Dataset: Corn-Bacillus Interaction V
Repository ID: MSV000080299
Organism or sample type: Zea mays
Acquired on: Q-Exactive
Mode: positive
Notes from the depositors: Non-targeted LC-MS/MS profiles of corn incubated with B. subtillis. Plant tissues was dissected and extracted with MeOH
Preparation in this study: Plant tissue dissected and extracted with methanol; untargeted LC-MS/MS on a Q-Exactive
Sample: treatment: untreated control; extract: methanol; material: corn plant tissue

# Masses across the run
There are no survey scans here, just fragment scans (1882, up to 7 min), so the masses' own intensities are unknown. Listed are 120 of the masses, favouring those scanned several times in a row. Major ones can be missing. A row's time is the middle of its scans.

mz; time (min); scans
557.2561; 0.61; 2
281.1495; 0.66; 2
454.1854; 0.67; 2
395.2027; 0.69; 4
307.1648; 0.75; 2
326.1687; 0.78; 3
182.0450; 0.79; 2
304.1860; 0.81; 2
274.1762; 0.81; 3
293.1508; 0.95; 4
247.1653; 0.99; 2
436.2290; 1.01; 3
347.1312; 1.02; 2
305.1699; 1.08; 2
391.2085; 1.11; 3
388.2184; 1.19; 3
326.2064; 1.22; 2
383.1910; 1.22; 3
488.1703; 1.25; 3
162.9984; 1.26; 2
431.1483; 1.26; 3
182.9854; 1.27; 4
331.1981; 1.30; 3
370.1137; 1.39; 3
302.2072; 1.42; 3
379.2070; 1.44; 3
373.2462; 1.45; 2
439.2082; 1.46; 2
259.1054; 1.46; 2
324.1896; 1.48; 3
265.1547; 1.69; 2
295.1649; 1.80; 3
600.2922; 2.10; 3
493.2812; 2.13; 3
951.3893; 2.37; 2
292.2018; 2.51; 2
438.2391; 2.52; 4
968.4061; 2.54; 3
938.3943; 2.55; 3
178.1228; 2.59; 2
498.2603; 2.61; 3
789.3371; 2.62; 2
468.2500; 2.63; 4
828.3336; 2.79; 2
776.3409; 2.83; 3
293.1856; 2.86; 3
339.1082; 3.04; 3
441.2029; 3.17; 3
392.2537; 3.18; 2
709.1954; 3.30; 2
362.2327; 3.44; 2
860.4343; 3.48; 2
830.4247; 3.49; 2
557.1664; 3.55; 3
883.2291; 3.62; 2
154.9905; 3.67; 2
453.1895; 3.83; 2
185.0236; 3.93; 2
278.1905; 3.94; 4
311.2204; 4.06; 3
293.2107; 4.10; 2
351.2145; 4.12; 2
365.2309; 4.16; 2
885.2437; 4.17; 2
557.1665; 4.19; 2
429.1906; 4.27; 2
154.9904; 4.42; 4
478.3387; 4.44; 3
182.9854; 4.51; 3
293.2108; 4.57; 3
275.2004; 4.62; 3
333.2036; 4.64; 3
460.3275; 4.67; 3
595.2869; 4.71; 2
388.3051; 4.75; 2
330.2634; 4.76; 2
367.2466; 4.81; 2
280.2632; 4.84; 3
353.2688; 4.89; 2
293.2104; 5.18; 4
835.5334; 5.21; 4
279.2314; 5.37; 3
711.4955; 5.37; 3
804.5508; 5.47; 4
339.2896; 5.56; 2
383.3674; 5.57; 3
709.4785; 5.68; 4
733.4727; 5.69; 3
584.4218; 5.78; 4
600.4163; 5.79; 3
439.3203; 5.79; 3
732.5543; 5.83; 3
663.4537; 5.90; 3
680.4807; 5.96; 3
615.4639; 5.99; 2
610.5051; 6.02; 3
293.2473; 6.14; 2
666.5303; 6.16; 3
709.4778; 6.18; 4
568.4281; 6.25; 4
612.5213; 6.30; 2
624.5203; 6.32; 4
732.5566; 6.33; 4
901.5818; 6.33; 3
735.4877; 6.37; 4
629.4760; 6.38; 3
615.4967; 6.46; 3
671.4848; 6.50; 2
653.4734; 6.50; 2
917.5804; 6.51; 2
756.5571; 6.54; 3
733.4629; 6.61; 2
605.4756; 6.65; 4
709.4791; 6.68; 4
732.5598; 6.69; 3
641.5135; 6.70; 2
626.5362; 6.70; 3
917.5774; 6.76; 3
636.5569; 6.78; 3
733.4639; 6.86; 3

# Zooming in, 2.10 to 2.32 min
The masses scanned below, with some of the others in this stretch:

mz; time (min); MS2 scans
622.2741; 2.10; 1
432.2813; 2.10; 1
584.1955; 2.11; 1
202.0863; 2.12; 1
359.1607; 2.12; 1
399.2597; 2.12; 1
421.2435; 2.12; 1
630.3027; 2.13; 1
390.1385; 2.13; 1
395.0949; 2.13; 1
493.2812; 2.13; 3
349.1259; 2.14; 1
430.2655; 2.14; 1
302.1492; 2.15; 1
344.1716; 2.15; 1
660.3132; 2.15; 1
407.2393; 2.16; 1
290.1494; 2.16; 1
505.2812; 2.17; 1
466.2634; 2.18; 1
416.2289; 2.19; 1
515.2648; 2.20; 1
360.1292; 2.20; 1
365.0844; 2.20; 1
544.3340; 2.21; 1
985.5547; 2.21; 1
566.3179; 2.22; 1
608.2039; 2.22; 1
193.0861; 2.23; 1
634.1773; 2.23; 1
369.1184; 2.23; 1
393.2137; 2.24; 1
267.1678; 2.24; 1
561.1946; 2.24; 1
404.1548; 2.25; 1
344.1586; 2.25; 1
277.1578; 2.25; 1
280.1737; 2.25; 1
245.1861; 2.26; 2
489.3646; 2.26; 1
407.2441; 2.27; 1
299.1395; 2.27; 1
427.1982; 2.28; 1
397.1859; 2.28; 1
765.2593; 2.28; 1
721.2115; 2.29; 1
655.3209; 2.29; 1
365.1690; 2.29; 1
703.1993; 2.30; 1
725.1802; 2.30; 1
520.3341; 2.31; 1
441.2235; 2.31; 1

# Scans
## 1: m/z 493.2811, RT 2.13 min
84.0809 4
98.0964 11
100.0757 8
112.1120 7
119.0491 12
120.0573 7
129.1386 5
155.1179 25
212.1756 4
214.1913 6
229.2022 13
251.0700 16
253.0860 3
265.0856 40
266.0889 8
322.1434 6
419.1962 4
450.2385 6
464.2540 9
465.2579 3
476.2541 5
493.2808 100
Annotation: [M+H]+ of C28H36N4O4; a weak lead is O=C1C2c3cc(ccc3OC2c2ccc(O)cc2)C2CC(O)=NCCCN1CCCCNCCCN2 or something close to it. Likely class: 2-arylbenzofuran flavonoids.
Assigned peaks:
- 84.0809: C5H10N+
- 98.0964: C6H12N+
- 100.0757: C5H10NO+
- 112.1120: C7H14N+
- 119.0491: C8H7O+
- 120.0573: C8H8O+•
- 129.1386: C7H17N2+
- 155.1179: C8H15N2O+
- 212.1756: C11H22N3O+
- 214.1913: C11H24N3O+
- 229.2022: C11H25N4O+
- 251.0700: C16H11O3+
- 253.0860: C16H13O3+
- 265.0856: C17H13O3+
- 322.1434: C20H20NO3+
- 419.1962: C25H27N2O4+ loss of C3H10N2
- 450.2385: C26H32N3O4+ loss of C2H5N
- 464.2540: C27H34N3O4+ loss of CH3N
- 476.2541: C28H34N3O4+ loss of NH3
- 493.2808: C28H37N4O4+ precursor
Ranked candidates for C28H36N4O4 [M+H]+:
- O=C1C2c3cc(ccc3OC2c2ccc(O)cc2)C2CC(O)=NCCCN1CCCCNCCCN2 0.35
- O=C1CC2NCCCNCCCCN(CCCN1)C(=O)C=Cc1ccc(O)c(c1)Oc1ccc2cc1 0.12
- O=C1CC2NCCCNCCCCN(CCCN1)C(=O)C1c3c(cccc32)OC1c1ccc(O)cc1 0.11
- O=C1CC2NCCCCNCCCN(CCCN1)C(=O)C1c3cc2ccc3OC1c1ccc(O)cc1 0.06
- not listed 0.36

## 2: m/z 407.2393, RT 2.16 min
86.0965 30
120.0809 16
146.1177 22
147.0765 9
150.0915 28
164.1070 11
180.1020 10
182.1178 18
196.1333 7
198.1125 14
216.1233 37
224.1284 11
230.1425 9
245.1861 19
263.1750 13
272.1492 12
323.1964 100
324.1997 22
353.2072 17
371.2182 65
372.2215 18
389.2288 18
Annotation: Precursor loses H2O to 389.2288, 2 H2O to 371.2182, 3 H2O to 353.2072, C6H10O5 to 245.1861. Tentative formulas, best first: C18H35N2O8+, score 0.66. The first would be C18H34N2O8 as [M+H]+. If C18H35N2O8+: peaks explained: 389.2288 C18H33N2O7+, 371.2182 C18H31N2O6+, 353.2072 C18H29N2O5+, 323.1964 C17H27N2O4+, 272.1492 C13H22NO5+, 263.1750 C15H23N2O2+, 245.1861 C12H25N2O3+, 216.1233 C10H18NO4+, 198.1125 C10H16NO3+, 196.1333 C11H18NO2+, 182.1178 C10H16NO2+, 180.1020 C10H14NO2+, 164.1070 C10H14NO+, 150.0915 C9H12NO+, 147.0765 C5H11N2O3+, 146.1177 C7H16NO2+, 120.0809 C8H10N+, 86.0965 C5H12N+.

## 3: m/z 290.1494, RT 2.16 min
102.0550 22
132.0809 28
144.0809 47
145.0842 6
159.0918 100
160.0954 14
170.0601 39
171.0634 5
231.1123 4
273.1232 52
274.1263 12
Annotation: C15H20N3O3+; most likely C15H19N3O3 as [M+H]+. No structure assigned. Likely class: Carboxylic acids and derivatives.
Assigned peaks:
- 102.0550: C4H8NO2+
- 132.0809: C9H10N+
- 144.0809: C10H10N+
- 159.0918: C10H11N2+
- 170.0601: C11H8NO+
- 231.1123: C13H15N2O2+ loss of C2H5NO
- 273.1232: C15H17N2O3+ loss of NH3
Ranked candidates for C15H19N3O3 [M+H]+:
- CC(C)(NC(=O)C(N)Cc1c[nH]c2ccccc12)C(=O)O 0.21
- COC(=O)C(C)NC(=O)C(N)Cc1c[nH]c2ccccc12 0.07
- not listed 0.72

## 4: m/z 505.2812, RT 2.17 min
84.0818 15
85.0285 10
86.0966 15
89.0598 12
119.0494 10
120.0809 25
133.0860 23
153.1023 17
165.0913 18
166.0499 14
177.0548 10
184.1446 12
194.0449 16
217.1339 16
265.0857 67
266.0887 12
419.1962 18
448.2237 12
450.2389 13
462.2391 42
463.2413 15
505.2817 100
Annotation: Best ion formula, uncertain: C29H37N4O4+. A better scan would help confirm this.
Assigned peaks:
- 84.0818: C5H10N+
- 85.0285: C4H5O2+
- 86.0966: C5H12N+
- 119.0494: C8H7O+
- 120.0809: C8H10N+
- 153.1023: C8H13N2O+
- 165.0913: C10H13O2+
- 166.0499: C8H8NO3+
- 177.0548: C10H9O3+
- 184.1446: C9H18N3O+
- 194.0449: C9H8NO4+
- 217.1339: C13H17N2O+
- 265.0857: C17H13O3+
- 419.1962: C25H27N2O4+ loss of C4H10N2
- 448.2237: C26H30N3O4+ loss of C3H7N
- 450.2389: C26H32N3O4+ loss of C3H5N
- 462.2391: C27H32N3O4+ loss of C2H5N
- 505.2817: C29H37N4O4+ precursor

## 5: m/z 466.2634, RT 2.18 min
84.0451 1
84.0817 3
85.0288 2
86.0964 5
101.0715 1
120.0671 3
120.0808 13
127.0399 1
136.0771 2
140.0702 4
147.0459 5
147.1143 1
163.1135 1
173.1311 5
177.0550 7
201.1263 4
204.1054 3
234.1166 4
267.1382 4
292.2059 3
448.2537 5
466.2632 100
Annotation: C20H37N5NaO6+; most likely C20H37N5O6 as [M+Na]+. No structure assigned. Another ion of the same compound would help confirm this.
Assigned peaks:
- 84.0451: C4H6NO+
- 84.0817: C5H10N+
- 85.0288: C4H5O2+
- 86.0964: C5H12N+
- 101.0715: C4H9N2O+
- 120.0808: C8H10N+
- 127.0399: C6H7O3+
- 140.0702: C7H10NO2+
- 177.0550: C10H9O3+
- 234.1166: C5H17N5NaO4+
- 448.2537: C20H35N5NaO5+ loss of H2O
- 466.2632: C20H37N5NaO6+ precursor

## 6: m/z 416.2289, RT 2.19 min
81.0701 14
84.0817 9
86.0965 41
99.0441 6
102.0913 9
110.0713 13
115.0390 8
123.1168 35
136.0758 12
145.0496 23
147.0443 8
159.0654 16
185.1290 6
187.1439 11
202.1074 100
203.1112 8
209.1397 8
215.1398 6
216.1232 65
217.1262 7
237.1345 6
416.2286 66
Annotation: C20H34NO8+; most likely C20H33NO8 as [M+H]+. No structure assigned. A better scan would help confirm this.
Assigned peaks:
- 81.0701: C6H9+
- 84.0817: C5H10N+
- 86.0965: C5H12N+
- 99.0441: C5H7O2+
- 102.0913: C5H12NO+
- 115.0390: C5H7O3+
- 123.1168: C9H15+
- 136.0758: C8H10NO+
- 145.0496: C6H9O4+
- 147.0443: C9H7O2+
- 159.0654: C7H11O4+
- 202.1074: C9H16NO4+
- 209.1397: C9H21O5+
- 216.1232: C10H18NO4+
- 237.1345: C10H21O6+
- 416.2286: C20H34NO8+ precursor

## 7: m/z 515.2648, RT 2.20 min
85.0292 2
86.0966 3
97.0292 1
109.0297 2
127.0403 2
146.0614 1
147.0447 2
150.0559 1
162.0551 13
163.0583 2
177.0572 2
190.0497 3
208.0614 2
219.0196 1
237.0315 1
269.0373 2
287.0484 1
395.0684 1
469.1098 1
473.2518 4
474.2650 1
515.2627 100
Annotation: Elutes with scan 1, and together they fit one molecule, C28H36N4O4, as [M+H]+ there and [M+Na]+ here. That would make the ion C28H36N4NaO4+.
Assigned peaks:
- 85.0292: C4H5O2+
- 86.0966: C5H12N+
- 97.0292: C5H5O2+
- 127.0403: C7H6NNa+•
- 147.0447: C9H7O2+
- 150.0559: C8H8NO2+
- 162.0551: C9H8NO2+
- 177.0572: C13H7N+•
- 190.0497: C10H8NO3+
- 208.0614: C10H10NO4+
- 473.2518: C26H34N4NaO3+ loss of C2H2O
- 474.2650: C28H34N4O3+•
- 515.2627: C28H36N4NaO4+ precursor

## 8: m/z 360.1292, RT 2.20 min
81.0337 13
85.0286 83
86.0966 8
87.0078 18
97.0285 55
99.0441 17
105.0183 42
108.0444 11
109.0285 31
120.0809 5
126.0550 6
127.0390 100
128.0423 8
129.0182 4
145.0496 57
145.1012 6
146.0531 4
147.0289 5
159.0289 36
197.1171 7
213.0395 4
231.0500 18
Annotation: Likely O=C(O)CC(=O)OCC1OC(Oc2ccccc2)C(O)C(O)C1O or a close isomer (C15H18O9, [M+NH4]+).
Assigned peaks:
- 81.0337: C5H5O+
- 85.0286: C4H5O2+
- 87.0078: C3H3O3+
- 97.0285: C5H5O2+
- 99.0441: C5H7O2+
- 105.0183: C3H5O4+
- 109.0285: C6H5O2+
- 127.0390: C6H7O3+
- 129.0182: C5H5O4+
- 145.0496: C6H9O4+
- 145.1012: C11H13+
- 147.0289: C5H7O5+
- 159.0289: C6H7O5+
- 197.1171: C11H17O3+
- 213.0395: C9H9O6+
- 231.0500: C9H11O7+

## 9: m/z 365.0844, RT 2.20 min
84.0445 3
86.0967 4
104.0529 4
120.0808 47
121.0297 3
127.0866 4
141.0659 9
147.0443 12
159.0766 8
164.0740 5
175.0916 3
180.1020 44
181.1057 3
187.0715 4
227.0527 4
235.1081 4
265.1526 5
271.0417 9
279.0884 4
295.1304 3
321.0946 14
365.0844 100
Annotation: Comes out with scan 8, and the two masses fit one molecule, C15H18O9, as [M+NH4]+ there and [M+Na]+ here. Going by this scan only: Precursor loses CO2 to 321.0946. By mass alone: 159.0766 C6H11N2O3+, 141.0659 C6H9N2O2+, 120.0808 C8H10N+, 86.0967 C5H12N+, 84.0445 C4H6NO+. Often a marker: 120.0808 (phenylalanine immonium); isomers are possible. Tentative formulas, best first: C13H21N2O6S2+, score 0.09.

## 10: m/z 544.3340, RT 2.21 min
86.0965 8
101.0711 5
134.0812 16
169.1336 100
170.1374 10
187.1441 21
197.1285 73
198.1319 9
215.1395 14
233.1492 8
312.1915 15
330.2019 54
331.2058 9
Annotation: Best ion formula, uncertain: C25H46N5O8+.
Assigned peaks:
- 86.0965: C5H12N+
- 101.0711: C4H9N2O+
- 134.0812: C5H12NO3+
- 169.1336: C9H17N2O+
- 187.1441: C9H19N2O2+
- 197.1285: C10H17N2O2+
- 215.1395: C10H19N2O3+
- 233.1492: C10H21N2O4+
- 312.1915: C15H26N3O4+
- 330.2019: C15H28N3O5+

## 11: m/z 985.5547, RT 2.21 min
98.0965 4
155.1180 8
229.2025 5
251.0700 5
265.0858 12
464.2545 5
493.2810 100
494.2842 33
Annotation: Appears at about the same time as scan 1, and together they fit one molecule, C28H36N4O4, as [M+H]+ there and [2M+H]+ here. So this ion is probably C56H73N8O8+.
Assigned peaks:
- 98.0965: C6H12N+
- 155.1180: C8H15N2O+
- 229.2025: C11H25N4O+
- 251.0700: C16H11O3+

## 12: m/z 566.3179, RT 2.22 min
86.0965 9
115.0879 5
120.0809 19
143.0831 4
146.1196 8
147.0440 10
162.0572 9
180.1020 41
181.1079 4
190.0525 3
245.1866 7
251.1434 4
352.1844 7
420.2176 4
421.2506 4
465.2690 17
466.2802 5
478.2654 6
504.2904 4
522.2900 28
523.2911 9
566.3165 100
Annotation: By mass alone: 120.0809 C8H10N+, 86.0965 C5H12N+. Often a marker: 120.0809 (phenylalanine immonium), 86.0965 (leucine or isoleucine immonium); isomers are possible.

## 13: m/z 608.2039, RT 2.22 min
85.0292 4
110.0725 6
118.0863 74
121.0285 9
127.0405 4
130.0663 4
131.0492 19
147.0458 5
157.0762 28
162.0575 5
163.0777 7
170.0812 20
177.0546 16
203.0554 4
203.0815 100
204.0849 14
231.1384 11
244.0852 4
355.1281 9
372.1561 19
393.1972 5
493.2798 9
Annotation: By mass alone: 157.0762 C10H9N2+, 118.0863 C5H12NO2+.

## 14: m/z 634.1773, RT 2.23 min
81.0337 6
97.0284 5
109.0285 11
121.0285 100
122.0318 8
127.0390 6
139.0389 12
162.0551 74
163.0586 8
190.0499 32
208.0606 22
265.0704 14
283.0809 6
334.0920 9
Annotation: Best ion formula, uncertain: C29H32NO15+. A better scan would help confirm this.
Assigned peaks:
- 81.0337: C5H5O+
- 97.0284: C5H5O2+
- 109.0285: C6H5O2+
- 121.0285: C7H5O2+
- 127.0390: C6H7O3+
- 139.0389: C7H7O3+
- 162.0551: C9H8NO2+
- 190.0499: C10H8NO3+
- 208.0606: C10H10NO4+
- 265.0704: C13H13O6+
- 283.0809: C13H15O7+
- 334.0920: C16H16NO7+

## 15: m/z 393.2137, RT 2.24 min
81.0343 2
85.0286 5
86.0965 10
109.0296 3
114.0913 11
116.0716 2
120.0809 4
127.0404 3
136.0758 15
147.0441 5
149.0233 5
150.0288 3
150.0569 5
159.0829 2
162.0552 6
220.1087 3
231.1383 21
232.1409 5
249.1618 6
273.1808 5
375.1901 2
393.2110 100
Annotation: By mass alone: 120.0809 C8H10N+, 116.0716 C5H10NO2+, 86.0965 C5H12N+, 85.0286 C4H5O2+, 81.0343 C5H5O+. Often a marker: 120.0809 (phenylalanine immonium), 86.0965 (leucine or isoleucine immonium); isomers are possible.

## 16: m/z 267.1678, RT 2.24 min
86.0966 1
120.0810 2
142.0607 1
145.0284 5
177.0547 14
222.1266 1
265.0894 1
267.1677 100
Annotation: Best ion formula, uncertain: C12H24N2NaO3+. Another ion of the same compound would help confirm this.

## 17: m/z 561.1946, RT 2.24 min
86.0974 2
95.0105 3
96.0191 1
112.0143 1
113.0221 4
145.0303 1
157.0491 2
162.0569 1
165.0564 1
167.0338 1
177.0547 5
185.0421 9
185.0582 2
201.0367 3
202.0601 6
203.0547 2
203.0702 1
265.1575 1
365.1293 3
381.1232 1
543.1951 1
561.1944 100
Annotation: By mass alone: 96.0191 C3H2N3O+, 86.0974 C5H12N+. Often a marker: 86.0974 (leucine or isoleucine immonium); isomers are possible.

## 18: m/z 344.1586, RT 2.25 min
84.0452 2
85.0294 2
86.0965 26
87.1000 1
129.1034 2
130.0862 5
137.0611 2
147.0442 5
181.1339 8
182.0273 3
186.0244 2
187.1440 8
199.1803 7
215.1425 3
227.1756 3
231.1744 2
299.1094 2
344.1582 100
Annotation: C16H23N3NaO4+; most likely C16H23N3O4 as [M+Na]+. No structure assigned. Another ion of the same compound would help confirm this.
Assigned peaks:
- 84.0452: C4H6NO+
- 85.0294: C4H5O2+
- 86.0965: C5H12N+
- 130.0862: C6H12NO2+
- 147.0442: C9H7O2+
- 181.1339: C10H17N2O+
- 187.1440: C9H19N2O2+
- 215.1425: C15H19O+
- 344.1582: C16H23N3NaO4+ precursor

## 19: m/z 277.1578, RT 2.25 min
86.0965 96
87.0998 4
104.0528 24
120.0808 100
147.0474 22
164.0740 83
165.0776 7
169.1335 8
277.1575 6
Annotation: C12H25N2O3S+; most likely C12H24N2O3S as [M+H]+. No structure assigned. Likely class: Carboxylic acids and derivatives.
Assigned peaks:
- 86.0965: C5H12N+
- 104.0528: C4H10NS+
- 120.0808: C8H10N+
- 147.0474: C6H11O2S+
- 164.0740: C6H14NO2S+
- 169.1335: C9H17N2O+
- 277.1575: C12H25N2O3S+ precursor
Ranked candidates for C12H24N2O3S [M+H]+:
- COC(=O)C(CCSC)NC(=O)C(N)CC(C)C (in silico) 0.12
- not listed 0.88

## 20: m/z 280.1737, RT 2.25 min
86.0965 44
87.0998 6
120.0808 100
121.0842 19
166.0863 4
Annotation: C15H23N2O3+; most likely C15H22N2O3 as [M+H]+. No structure assigned. Likely class: Carboxylic acids and derivatives. What was isolated is the M+1 isotope of that ion.

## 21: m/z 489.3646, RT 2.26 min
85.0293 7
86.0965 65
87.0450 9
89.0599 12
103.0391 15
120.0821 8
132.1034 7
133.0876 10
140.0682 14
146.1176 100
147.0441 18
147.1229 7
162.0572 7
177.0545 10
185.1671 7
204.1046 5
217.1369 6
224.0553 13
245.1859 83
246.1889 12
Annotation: Ion formula C24H49N4O6+; adduct and structure open. Likely class: Carboxylic acids and derivatives.
Assigned peaks:
- 85.0293: C4H5O2+
- 86.0965: C5H12N+
- 87.0450: C4H7O2+
- 103.0391: C4H7O3+
- 146.1176: C7H16NO2+
- 147.0441: C9H7O2+
- 177.0545: C10H9O3+
- 224.0553: C10H10NO5+
- 245.1859: C12H25N2O3+

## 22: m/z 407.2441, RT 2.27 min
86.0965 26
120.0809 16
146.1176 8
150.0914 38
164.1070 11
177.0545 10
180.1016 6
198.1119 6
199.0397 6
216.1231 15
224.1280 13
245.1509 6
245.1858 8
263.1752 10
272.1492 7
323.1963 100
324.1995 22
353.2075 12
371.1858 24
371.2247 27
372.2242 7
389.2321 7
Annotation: Precursor loses 2 H2O to 371.2247. By mass alone: 120.0809 C8H10N+, 86.0965 C5H12N+. Often a marker: 120.0809 (phenylalanine immonium), 86.0965 (leucine or isoleucine immonium); isomers are possible.

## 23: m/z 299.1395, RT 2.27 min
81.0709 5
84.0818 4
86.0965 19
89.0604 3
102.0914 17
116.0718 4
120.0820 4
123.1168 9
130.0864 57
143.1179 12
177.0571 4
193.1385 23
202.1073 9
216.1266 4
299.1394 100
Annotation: Appears at about the same time as scan 19, and the two masses fit one molecule, C12H24N2O3S, as [M+H]+ there and [M+Na]+ here. So this ion is probably C12H24N2NaO3S+.
Assigned peaks:
- 81.0709: C6H9+
- 84.0818: C5H10N+
- 86.0965: C5H12N+
- 102.0914: C5H12NO+
- 123.1168: C9H15+
- 130.0864: C6H12NO2+
- 143.1179: C7H15N2O+
- 177.0571: C7H13O3S+
- 299.1394: C12H24N2NaO3S+ precursor

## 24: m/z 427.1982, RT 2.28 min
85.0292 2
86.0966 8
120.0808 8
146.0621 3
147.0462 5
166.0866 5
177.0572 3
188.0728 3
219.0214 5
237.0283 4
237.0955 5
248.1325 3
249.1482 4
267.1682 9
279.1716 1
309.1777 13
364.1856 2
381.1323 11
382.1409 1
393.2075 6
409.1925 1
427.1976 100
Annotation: Precursor loses C2H7N to 382.1409. By mass alone: 120.0808 C8H10N+, 86.0966 C5H12N+, 85.0292 C4H5O2+. Often a marker: 120.0808 (phenylalanine immonium), 86.0966 (leucine or isoleucine immonium); isomers are possible.

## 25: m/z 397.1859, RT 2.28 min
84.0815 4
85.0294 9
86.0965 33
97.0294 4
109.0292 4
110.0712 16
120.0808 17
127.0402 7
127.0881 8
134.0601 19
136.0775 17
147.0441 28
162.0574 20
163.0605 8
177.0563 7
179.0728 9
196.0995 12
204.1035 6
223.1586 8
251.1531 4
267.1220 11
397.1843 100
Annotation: By mass alone: 120.0808 C8H10N+, 109.0292 C6H5O2+, 97.0294 C5H5O2+, 86.0965 C5H12N+, 85.0294 C4H5O2+, 84.0815 C5H10N+. Often a marker: 120.0808 (phenylalanine immonium), 86.0965 (leucine or isoleucine immonium); isomers are possible.

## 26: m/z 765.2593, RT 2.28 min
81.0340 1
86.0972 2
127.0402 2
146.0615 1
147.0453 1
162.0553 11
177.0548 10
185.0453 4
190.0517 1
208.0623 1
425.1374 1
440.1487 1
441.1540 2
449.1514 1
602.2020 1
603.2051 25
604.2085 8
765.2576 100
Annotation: [M+Na]+ of C34H46O18; a weak lead is Eleutheroside E, COc1cc(C2OCC3C(c4cc(OC)c(OC5OC(CO)C(O)C(O)C5O)c(OC)c4)OCC23)cc(OC)c1OC1OC(CO)C(O)C(O)C1O or something close to it. Likely class: Lignan glycosides.
Assigned peaks:
- 81.0340: C5H5O+
- 177.0548: C10H9O3+
- 185.0453: C8H9O5+
- 449.1514: C15H29O15+
- 603.2051: C28H36NaO13+
- 765.2576: C34H46NaO18+ precursor

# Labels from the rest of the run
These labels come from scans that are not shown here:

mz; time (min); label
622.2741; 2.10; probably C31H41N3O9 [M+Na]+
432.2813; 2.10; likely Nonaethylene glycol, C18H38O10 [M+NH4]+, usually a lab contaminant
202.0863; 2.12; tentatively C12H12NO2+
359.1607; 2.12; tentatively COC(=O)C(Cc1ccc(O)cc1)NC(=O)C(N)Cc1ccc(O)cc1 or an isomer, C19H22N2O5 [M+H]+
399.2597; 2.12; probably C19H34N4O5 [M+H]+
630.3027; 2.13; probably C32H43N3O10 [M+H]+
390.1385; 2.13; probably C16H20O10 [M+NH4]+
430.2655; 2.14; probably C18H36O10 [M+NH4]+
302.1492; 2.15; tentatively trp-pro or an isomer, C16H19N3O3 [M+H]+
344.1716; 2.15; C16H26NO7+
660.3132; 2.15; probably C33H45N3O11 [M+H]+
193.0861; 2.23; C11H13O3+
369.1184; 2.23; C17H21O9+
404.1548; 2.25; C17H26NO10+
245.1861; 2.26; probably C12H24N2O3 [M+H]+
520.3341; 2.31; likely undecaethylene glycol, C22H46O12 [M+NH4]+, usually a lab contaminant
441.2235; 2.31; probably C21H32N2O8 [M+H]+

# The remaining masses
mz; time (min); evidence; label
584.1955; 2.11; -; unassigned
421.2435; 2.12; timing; probably [M+Na]+ of the molecule that gives 399.2597 (C19H34N4O5)
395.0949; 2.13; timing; probably [M+Na]+ of the molecule that gives 390.1385 (C16H20O10)
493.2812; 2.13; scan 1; tentatively O=C1C2c3cc(ccc3OC2c2ccc(O)cc2)C2CC(O)=NCCCN1CCCCNCCCN2 or an isomer, C28H36N4O4 [M+H]+
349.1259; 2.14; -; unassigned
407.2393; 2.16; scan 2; unassigned
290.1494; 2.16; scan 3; probably C15H19N3O3 [M+H]+
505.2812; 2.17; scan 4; tentatively C29H37N4O4+
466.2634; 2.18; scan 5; probably C20H37N5O6 [M+Na]+
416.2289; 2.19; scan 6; probably C20H33NO8 [M+H]+
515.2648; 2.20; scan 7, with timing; probably [M+Na]+ of the molecule that gives 493.2812 (C28H36N4O4)
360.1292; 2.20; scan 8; likely O=C(O)CC(=O)OCC1OC(Oc2ccccc2)C(O)C(O)C1O or an isomer, C15H18O9 [M+NH4]+
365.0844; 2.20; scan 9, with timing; probably [M+Na]+ of the molecule that gives 360.1292 (likely O=C(O)CC(=O)OCC1OC(Oc2ccccc2)C(O)C(O)C1O or an isomer)
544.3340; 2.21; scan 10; tentatively C25H46N5O8+
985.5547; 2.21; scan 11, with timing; probably [2M+H]+ of the molecule that gives 493.2812 (C28H36N4O4)
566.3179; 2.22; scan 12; unassigned
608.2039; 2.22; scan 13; unassigned
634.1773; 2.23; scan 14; tentatively C29H32NO15+
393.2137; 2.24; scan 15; unassigned
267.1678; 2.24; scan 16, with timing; probably [M+Na]+ of the molecule that gives 245.1861 (C12H24N2O3)
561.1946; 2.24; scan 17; unassigned
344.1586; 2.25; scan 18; probably C16H23N3O4 [M+Na]+
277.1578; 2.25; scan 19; probably C12H24N2O3S [M+H]+
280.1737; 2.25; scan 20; perhaps an isotope peak of C15H23N2O3+
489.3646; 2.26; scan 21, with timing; probably [2M+H]+ of the molecule that gives 245.1861 (C12H24N2O3)
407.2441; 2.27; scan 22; unassigned
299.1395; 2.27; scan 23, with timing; probably [M+Na]+ of the molecule that gives 277.1578 (C12H24N2O3S)
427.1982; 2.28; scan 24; unassigned
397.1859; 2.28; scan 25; unassigned
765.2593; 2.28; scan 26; tentatively Eleutheroside E or an isomer, C34H46O18 [M+Na]+
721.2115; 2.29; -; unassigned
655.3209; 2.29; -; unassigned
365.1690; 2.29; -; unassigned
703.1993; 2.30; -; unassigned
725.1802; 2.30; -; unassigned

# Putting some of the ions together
- At 2.12 min, 2 masses probably come from one molecule, C19H34N4O5: 399.2597 [M+H]+ and 421.2435 [M+Na]+.
- At 2.13 min, 2 masses probably come from one molecule, C16H20O10: 390.1385 [M+NH4]+ and 395.0949 [M+Na]+.
- At 2.13 min, 3 masses probably come from one molecule, tentatively O=C1C2c3cc(ccc3OC2c2ccc(O)cc2)C2CC(O)=NCCCN1CCCCNCCCN2 or an isomer (C28H36N4O4): 493.2812 [M+H]+, 515.2648 [M+Na]+ and 985.5547 [2M+H]+.
- At 2.20 min, 2 masses probably come from one molecule, likely O=C(O)CC(=O)OCC1OC(Oc2ccccc2)C(O)C(O)C1O or an isomer (C15H18O9): 360.1292 [M+NH4]+ and 365.0844 [M+Na]+.
- At 2.25 min, 2 masses probably come from one molecule, C12H24N2O3S: 277.1578 [M+H]+ and 299.1395 [M+Na]+.
- At 2.26 min, 3 masses probably come from one molecule, C12H24N2O3: 245.1861 [M+H]+, 267.1678 [M+Na]+ and 489.3646 [2M+H]+.